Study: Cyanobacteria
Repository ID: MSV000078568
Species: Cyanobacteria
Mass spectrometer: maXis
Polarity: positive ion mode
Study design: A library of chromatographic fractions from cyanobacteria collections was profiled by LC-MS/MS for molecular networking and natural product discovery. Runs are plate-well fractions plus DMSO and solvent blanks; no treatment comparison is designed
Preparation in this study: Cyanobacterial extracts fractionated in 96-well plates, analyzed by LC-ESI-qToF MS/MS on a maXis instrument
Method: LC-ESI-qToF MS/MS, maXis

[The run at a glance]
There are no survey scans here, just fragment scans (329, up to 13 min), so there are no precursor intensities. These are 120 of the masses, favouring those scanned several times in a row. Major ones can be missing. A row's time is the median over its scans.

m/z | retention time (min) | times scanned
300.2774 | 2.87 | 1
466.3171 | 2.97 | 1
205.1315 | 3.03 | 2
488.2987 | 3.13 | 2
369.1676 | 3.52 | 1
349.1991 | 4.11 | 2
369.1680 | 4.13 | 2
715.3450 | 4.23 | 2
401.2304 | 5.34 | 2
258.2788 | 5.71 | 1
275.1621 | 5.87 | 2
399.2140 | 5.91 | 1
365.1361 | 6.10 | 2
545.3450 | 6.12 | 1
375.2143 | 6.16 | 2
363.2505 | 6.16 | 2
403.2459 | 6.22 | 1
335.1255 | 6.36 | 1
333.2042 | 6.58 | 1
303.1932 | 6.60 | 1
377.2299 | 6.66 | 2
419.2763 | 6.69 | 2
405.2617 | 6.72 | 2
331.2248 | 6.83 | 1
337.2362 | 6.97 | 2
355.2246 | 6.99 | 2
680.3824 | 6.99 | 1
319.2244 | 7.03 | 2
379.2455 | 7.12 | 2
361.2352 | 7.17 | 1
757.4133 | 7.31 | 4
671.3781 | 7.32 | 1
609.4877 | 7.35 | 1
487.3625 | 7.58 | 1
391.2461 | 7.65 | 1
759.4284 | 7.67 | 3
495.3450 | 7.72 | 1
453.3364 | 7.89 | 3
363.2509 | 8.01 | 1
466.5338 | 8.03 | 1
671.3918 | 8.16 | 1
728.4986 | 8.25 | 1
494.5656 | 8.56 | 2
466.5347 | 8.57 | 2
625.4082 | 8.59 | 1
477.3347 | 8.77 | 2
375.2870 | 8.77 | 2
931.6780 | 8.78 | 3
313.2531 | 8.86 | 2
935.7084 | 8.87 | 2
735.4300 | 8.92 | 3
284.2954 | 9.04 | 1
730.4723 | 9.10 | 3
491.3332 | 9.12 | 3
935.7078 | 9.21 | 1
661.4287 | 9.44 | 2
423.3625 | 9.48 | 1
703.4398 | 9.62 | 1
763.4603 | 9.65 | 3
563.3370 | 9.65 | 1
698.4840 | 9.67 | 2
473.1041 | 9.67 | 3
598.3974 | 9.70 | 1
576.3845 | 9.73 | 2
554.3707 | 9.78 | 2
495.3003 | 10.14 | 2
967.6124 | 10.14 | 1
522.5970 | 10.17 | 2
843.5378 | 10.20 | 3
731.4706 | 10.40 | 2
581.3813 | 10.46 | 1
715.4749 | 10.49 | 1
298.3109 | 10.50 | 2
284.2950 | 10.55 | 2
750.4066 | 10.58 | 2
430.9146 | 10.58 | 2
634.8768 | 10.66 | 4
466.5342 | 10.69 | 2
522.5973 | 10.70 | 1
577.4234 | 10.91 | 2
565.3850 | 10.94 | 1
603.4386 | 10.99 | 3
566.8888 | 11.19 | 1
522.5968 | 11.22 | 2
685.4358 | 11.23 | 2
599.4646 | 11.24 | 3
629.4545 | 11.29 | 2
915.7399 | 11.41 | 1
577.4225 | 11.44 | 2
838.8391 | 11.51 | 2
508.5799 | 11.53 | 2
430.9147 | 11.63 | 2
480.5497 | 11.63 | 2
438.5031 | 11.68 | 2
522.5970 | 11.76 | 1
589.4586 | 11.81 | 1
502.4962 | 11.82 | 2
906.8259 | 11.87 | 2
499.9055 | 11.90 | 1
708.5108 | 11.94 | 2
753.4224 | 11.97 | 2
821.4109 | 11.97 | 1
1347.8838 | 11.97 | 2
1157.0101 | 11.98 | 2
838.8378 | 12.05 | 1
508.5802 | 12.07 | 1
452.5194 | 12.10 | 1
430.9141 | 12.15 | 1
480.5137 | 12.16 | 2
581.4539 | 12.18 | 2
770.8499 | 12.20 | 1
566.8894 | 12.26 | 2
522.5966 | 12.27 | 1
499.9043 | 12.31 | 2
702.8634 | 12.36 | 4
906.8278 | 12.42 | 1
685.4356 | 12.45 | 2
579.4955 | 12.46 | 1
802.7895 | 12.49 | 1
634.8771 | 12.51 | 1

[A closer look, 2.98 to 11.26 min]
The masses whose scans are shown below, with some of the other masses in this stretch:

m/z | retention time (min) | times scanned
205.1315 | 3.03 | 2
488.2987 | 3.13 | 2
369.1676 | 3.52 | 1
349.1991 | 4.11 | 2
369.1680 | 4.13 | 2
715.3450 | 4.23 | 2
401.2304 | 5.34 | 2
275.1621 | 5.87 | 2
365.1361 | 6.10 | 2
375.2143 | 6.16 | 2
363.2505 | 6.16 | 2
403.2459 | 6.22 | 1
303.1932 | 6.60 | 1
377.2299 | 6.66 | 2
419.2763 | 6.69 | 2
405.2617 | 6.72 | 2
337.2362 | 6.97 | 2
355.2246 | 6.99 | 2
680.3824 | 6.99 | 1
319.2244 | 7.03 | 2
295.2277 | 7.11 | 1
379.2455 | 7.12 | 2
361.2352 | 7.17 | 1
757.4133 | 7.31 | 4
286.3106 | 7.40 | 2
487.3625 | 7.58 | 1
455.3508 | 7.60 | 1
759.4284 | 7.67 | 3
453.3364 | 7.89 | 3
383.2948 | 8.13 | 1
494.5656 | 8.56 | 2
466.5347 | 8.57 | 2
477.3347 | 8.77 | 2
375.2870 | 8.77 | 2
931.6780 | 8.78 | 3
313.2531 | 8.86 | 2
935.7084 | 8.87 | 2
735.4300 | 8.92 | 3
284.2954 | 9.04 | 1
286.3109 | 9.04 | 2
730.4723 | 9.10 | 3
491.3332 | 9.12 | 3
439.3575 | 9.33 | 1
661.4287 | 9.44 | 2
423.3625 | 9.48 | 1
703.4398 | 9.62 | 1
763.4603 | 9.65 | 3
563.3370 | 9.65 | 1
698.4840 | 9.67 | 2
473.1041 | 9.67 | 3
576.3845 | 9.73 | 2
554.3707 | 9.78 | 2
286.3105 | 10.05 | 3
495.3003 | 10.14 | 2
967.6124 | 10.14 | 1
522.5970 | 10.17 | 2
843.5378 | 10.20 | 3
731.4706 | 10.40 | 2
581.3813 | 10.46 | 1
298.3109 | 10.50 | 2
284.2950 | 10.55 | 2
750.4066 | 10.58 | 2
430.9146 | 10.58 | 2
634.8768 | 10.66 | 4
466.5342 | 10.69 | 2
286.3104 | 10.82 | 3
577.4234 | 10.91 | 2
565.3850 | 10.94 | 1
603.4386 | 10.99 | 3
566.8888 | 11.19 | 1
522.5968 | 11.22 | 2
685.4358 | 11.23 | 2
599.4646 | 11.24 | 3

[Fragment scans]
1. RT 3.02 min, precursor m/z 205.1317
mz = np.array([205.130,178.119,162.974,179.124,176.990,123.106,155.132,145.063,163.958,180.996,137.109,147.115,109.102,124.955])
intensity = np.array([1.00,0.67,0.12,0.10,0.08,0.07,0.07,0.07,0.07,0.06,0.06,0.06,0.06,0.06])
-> Best ion formula, uncertain: C10H18N2NaO+. A better scan would help confirm this. Confidence 0.81.
Fragment ions: 109.102 = C8H13+ loss of C2H5N2NaO | 137.109 = C8H13N2+ loss of C2H5NaO | 145.063 = C8H10NaO+ loss of C2H8N2 | 178.119 = C9H17NNaO+ loss of HCN | 205.130 = C10H18N2NaO+ (precursor)

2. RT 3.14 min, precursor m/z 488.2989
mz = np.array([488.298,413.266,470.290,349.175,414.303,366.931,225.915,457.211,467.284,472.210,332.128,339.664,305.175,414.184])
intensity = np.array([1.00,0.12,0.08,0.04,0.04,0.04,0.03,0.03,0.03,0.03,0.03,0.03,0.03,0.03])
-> [M+Na]+ of C26H43NO6; a weak lead is glycocholic acid, CC(CCC(=O)NCC(=O)O)C1CCC2C3C(O)CC4CC(O)CCC4(C)C3CC(O)C12C or something close to it. Confidence 0.52. Likely class: Steroids and steroid derivatives.
Ranked candidates for C26H43NO6 [M+Na]+: glycocholic acid, CC(CCC(=O)NCC(=O)O)C1CCC2C3C(O)CC4CC(O)CCC4(C)C3CC(O)C12C 0.09 | CC(CCC(=O)O)C1CCC2C3C(O)CC4CC(OC(=O)CN)CCC4(C)C3CC(O)C12C 0.03 | CC(CCC(=O)NCC(=O)O)C1CCC2C3CC(O)C4CC(O)CCC4(C)C3CC(O)C12C 0.03 | something else 0.85
Fragment ions: 413.266 = C24H38NaO4+ loss of C2H5NO2 | 414.303 = C26H40NO3+ | 470.290 = C26H41NNaO5+ loss of H2O | 488.298 = C26H43NNaO6+ (precursor)

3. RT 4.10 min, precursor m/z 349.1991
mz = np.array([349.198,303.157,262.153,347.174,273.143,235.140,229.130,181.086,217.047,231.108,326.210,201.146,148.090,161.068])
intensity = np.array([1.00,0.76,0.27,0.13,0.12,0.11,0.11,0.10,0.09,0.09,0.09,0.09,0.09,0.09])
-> Best ion formula, uncertain: C18H30NaO5+. This ion alone may not settle the call. Confidence 0.63.
Fragment ions: 181.086 = C10H13O3+ loss of C8H17NaO2 | 201.146 = C11H21O3+ loss of C7H9NaO2 | 273.143 = C15H22NaO3+ loss of C3H8O2 | 303.157 = C16H24NaO4+ loss of C2H6O | 349.198 = C18H30NaO5+ (precursor)

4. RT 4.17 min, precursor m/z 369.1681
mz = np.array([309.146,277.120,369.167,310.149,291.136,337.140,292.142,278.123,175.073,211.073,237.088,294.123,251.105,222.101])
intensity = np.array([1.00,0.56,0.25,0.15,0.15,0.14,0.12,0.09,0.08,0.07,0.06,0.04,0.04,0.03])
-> Best ion formula, uncertain: C20H26NaO5+. Confidence 0.54.
Fragment ions: 175.073 = C9H12NaO2+ loss of C11H14O3 | 237.088 = C14H14NaO2+ loss of C6H12O3 | 309.146 = C18H22NaO3+ loss of C2H4O2 | 337.140 = C19H22NaO4+ loss of CH4O | 369.167 = C20H26NaO5+ (precursor)

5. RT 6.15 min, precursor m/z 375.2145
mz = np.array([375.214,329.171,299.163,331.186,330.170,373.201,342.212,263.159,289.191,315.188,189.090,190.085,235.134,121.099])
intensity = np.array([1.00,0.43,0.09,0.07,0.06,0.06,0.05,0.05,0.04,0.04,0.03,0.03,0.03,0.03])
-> Best ion formula, uncertain: C22H31O5+. A better scan would help confirm this. Confidence 0.71.
Fragment ions: 189.090 = C12H13O2+ loss of C10H18O3 | 235.134 = C14H19O3+ loss of C8H12O2 | 299.163 = C19H23O3+ loss of C3H8O2 | 329.171 = C20H25O4+ loss of C2H6O | 375.214 = C22H31O5+ (precursor)

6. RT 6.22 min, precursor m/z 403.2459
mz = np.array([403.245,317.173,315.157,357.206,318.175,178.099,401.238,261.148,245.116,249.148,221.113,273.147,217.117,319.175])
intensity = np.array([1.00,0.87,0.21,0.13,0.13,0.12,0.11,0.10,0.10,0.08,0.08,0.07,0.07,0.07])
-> Best ion formula, uncertain: C22H36NaO5+. Confidence 0.66.
Fragment ions: 217.117 = C12H18NaO2+ loss of C10H18O3 | 221.113 = C11H18NaO3+ loss of C11H18O2 | 245.116 = C13H18NaO3+ loss of C9H18O2 | 273.147 = C15H22NaO3+ loss of C7H14O2 | 315.157 = C17H24NaO4+ loss of C5H12O | 357.206 = C20H30NaO4+ loss of C2H6O

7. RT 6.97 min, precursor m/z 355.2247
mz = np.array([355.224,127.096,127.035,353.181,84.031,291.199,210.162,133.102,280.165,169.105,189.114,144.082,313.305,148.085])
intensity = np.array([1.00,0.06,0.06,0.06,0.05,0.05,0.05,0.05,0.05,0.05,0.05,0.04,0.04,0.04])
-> Best ion formula, uncertain: C21H32NaO3+. This ion alone may not settle the call.

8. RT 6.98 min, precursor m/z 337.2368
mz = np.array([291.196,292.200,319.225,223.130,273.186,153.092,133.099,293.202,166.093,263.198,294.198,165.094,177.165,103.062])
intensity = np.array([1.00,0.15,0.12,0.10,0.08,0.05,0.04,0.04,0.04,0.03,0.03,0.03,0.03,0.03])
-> Ion C20H33O4+, likely [M+H]+ of C20H32O4; structure open. Confidence 0.72.
Fragment ions: 153.092 = C9H13O2+ loss of C11H20O2 | 273.186 = C18H25O2+ | 291.196 = C18H27O3+ loss of C2H6O | 319.225 = C20H31O3+ loss of H2O

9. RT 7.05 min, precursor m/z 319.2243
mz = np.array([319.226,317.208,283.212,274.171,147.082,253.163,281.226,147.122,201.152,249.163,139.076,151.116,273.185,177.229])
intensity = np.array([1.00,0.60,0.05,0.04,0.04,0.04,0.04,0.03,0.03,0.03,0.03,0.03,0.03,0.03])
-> Best ion formula, uncertain: C20H31O3+. A better scan would help confirm this.

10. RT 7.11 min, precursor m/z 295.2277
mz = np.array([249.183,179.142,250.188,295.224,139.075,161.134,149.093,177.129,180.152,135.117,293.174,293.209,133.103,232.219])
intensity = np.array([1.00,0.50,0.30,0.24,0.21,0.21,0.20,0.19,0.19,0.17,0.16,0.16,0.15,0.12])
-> Best ion formula, uncertain: C18H31O3+. Confidence 0.57.
Fragment ions: 133.103 = C10H13+ loss of C8H18O3 | 135.117 = C10H15+ loss of C8H16O3 | 139.075 = C8H11O2+ loss of C10H20O | 161.134 = C12H17+ loss of C6H14O3 | 177.129 = C12H17O+ loss of C6H14O2 | 179.142 = C12H19O+ loss of C6H12O2 | 249.183 = C16H25O2+ loss of C2H6O | 295.224 = C18H31O3+ (precursor)

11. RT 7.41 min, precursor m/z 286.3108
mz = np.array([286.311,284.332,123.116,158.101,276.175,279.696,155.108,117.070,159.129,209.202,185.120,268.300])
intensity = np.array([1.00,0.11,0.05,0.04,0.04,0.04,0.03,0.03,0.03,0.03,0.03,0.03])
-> Best ion formula, uncertain: C18H40NO+. A better scan would help confirm this.

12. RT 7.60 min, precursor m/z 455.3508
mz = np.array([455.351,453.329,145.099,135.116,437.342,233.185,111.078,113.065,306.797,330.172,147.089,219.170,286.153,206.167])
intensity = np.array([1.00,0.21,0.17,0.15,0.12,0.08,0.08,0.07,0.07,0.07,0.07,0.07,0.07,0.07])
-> Best ion formula, uncertain: C30H47O3+.

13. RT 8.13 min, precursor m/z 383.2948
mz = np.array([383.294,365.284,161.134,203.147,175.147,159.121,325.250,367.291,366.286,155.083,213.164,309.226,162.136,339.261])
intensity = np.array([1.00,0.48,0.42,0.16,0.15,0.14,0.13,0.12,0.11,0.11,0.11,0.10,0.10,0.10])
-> Best ion formula, uncertain: C26H39O2+.

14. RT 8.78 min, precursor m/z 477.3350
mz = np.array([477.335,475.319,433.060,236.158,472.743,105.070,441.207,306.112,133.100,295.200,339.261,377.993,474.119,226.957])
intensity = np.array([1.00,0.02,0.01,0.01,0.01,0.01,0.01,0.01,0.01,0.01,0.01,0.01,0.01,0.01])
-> Best ion formula, uncertain: C30H46NaO3+. This ion alone may not settle the call.

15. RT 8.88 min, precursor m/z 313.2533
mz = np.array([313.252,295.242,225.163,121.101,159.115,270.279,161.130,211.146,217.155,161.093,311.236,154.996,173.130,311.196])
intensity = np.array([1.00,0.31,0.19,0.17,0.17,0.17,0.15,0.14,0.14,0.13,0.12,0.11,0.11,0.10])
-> Best ion formula, uncertain: C22H33O+.

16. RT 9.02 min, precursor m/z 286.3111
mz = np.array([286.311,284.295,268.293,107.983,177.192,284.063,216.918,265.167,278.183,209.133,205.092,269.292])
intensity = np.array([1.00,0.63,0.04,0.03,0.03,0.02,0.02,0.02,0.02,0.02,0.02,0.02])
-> Best ion formula, uncertain: C18H40NO+. A better scan would help confirm this.

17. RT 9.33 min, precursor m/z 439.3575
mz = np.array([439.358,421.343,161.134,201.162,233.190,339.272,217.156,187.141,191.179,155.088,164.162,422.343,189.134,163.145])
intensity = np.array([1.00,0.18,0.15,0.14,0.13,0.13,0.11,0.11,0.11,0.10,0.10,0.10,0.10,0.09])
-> Best ion formula, uncertain: C30H47O2+.

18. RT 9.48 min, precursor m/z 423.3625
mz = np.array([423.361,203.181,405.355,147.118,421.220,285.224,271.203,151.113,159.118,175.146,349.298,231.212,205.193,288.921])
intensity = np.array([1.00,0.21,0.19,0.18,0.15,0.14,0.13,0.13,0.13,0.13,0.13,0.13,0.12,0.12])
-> Best ion formula, uncertain: C30H47O+. Confidence 0.57.
Fragment ions: 147.118 = C11H15+ | 151.113 = C10H15O+ | 159.118 = C12H15+ | 175.146 = C13H19+ | 203.181 = C15H23+ | 205.193 = C15H25+ | 231.212 = C17H27+ loss of C13H20O | 271.203 = C19H27O+ loss of C11H20 | 285.224 = C20H29O+ loss of C10H18 | 405.355 = C30H45+ loss of H2O | 423.361 = C30H47O+ (precursor)

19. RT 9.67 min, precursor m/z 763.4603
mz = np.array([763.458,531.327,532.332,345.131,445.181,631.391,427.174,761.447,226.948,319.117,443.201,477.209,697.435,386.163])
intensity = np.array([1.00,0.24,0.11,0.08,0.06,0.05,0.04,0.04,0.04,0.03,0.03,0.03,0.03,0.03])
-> Best ion formula, uncertain: C40H68NaO12+. Confidence 0.51.
Fragment ions: 427.174 = C15H32NaO12+ | 443.201 = C23H32NaO7+ | 445.181 = C22H30NaO8+ | 477.209 = C23H34NaO9+ | 763.458 = C40H68NaO12+ (precursor)

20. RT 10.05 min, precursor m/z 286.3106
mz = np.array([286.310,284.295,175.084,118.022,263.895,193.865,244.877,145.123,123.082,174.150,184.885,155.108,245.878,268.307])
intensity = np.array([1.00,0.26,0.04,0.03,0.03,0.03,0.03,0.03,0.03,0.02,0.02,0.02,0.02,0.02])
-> Composition C18H40NO+; not identified further. A better scan would help confirm this.

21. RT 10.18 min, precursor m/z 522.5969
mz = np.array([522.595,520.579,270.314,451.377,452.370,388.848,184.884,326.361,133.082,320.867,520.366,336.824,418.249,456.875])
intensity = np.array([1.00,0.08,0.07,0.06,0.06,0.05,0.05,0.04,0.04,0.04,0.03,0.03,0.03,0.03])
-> Best ion formula, uncertain: C36H76N+.

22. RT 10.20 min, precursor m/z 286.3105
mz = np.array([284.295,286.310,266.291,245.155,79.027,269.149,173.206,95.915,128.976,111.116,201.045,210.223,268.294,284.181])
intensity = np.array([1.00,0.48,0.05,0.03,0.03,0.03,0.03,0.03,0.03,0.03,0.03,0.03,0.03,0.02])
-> Best ion formula, uncertain: C18H40NO+. A better scan would help confirm this.

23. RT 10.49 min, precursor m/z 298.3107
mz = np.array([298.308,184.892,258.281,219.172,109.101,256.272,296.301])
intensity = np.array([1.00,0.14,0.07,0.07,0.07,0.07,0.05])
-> Best ion formula, uncertain: C19H40NO+. A better scan would help confirm this.

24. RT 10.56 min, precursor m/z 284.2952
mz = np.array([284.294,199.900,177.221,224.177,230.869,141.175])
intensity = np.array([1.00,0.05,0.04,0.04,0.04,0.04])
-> Best ion formula, uncertain: C18H38NO+.

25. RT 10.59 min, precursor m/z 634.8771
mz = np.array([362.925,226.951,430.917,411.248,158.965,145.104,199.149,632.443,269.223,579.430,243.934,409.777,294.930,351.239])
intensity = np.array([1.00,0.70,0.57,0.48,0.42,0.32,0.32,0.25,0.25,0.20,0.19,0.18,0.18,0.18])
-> Reads as salt cluster ion. A better scan would help confirm this. Confidence 0.73.

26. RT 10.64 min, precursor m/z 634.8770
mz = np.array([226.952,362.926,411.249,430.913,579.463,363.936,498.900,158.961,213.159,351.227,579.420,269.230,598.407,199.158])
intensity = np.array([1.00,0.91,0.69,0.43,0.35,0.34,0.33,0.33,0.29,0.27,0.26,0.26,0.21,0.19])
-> Reads as salt cluster ion. A better scan would help confirm this. Confidence 0.70.

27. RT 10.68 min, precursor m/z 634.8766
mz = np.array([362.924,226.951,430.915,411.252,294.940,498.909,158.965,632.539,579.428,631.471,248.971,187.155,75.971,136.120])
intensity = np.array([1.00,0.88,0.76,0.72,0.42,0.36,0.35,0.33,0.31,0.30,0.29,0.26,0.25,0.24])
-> Reads as salt cluster ion. A better scan would help confirm this. Confidence 0.61.

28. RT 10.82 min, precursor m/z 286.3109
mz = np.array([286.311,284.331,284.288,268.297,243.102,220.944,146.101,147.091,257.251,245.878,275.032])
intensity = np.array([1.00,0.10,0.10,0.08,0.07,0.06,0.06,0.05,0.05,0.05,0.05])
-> Composition C18H40NO+; not identified further. A better scan would help confirm this.

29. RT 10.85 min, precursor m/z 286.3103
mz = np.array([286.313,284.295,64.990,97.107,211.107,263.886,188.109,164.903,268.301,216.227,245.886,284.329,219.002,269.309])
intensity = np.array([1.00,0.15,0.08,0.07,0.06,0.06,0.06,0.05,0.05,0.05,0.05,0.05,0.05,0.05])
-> Best ion formula, uncertain: C18H40NO+. A better scan would help confirm this.

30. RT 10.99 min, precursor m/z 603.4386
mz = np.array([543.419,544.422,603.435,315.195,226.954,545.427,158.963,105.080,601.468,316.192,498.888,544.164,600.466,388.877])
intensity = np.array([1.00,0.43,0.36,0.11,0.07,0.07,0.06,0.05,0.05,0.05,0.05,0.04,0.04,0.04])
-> Best ion formula, uncertain: C35H64KO5+. This ion alone may not settle the call. Confidence 0.53.
Fragment ions: 543.419 = C33H60KO3+ loss of C2H4O2 | 603.435 = C35H64KO5+ (precursor)

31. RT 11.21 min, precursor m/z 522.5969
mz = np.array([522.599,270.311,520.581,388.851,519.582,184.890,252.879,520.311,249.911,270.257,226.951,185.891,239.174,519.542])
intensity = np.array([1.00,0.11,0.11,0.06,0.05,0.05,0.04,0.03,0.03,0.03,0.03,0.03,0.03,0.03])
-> Best ion formula, uncertain: C36H76N+.

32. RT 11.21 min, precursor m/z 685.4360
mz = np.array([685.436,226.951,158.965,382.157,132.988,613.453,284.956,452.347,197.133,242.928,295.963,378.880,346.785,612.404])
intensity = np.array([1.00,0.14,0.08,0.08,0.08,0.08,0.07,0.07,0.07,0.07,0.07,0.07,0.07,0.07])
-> Best ion formula, uncertain: C42H63NaO4P+. This ion alone may not settle the call.

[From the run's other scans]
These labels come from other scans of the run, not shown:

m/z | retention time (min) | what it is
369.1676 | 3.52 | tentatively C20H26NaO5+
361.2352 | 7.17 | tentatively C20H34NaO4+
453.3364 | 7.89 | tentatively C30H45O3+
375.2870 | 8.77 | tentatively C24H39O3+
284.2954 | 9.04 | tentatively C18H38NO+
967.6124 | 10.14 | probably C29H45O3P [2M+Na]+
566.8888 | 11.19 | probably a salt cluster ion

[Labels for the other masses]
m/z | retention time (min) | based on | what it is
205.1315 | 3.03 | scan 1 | tentatively C10H18N2NaO+
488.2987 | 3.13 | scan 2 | tentatively glycocholic acid or an isomer, C26H43NO6 [M+Na]+
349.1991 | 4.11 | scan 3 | tentatively C18H30NaO5+
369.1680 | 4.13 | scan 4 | tentatively C20H26NaO5+
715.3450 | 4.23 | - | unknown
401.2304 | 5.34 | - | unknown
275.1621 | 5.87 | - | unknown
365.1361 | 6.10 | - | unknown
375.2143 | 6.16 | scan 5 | tentatively C22H31O5+
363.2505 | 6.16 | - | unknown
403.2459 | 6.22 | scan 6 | tentatively C22H36NaO5+
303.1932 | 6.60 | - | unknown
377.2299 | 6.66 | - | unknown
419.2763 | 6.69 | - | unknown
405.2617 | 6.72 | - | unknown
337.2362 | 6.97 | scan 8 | probably C20H32O4 [M+H]+
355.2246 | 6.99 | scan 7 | tentatively C21H32NaO3+
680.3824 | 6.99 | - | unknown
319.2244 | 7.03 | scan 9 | tentatively C20H31O3+
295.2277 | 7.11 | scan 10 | tentatively C18H31O3+
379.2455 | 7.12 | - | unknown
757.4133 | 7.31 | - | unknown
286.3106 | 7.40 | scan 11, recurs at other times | tentatively C18H40NO+ (perhaps background, or a peak's tail)
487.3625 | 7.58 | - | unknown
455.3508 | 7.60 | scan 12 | tentatively C30H47O3+
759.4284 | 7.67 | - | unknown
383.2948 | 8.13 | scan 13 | tentatively C26H39O2+
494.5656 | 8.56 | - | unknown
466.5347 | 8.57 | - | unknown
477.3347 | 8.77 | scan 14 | tentatively C30H46NaO3+
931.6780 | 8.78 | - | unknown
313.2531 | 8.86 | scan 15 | tentatively C22H33O+
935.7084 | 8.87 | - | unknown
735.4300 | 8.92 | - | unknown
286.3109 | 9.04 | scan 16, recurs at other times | tentatively C18H40NO+ (perhaps background, or a peak's tail)
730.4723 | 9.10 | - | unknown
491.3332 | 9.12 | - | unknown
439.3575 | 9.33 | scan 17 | tentatively C30H47O2+
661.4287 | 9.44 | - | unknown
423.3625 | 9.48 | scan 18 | tentatively C30H47O+
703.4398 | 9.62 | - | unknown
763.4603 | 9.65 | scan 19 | tentatively C40H68NaO12+
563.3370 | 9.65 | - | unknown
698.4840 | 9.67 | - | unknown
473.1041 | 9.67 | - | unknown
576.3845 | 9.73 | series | probably a PEG-type polymer or detergent, in a series with steps of C2H4O
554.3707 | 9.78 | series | probably a PEG-type polymer or detergent, in a series with steps of C2H4O
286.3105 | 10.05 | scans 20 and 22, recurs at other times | probably C18H40NO+ (perhaps background, or a peak's tail)
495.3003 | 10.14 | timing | probably [M+Na]+ of the molecule that gives 967.6124 (C29H45O3P)
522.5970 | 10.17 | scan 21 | tentatively C36H76N+
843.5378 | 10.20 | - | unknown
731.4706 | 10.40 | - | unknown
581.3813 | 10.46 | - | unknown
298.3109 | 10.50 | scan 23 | tentatively C19H40NO+
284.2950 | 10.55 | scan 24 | tentatively C18H38NO+
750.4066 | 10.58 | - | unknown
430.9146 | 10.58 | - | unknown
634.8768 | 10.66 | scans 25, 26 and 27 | probably a salt cluster ion
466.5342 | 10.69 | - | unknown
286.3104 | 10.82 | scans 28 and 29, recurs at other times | probably C18H40NO+ (perhaps background, or a peak's tail)
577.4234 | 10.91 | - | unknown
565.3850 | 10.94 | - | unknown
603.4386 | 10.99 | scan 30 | tentatively C35H64KO5+
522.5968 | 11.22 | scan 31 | tentatively C36H76N+
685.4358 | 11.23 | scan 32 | tentatively C42H63NaO4P+
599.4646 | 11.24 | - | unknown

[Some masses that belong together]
- At 10.14 min, 2 masses probably come from one molecule, C29H45O3P: 967.6124 [2M+Na]+ and 495.3003 [M+Na]+.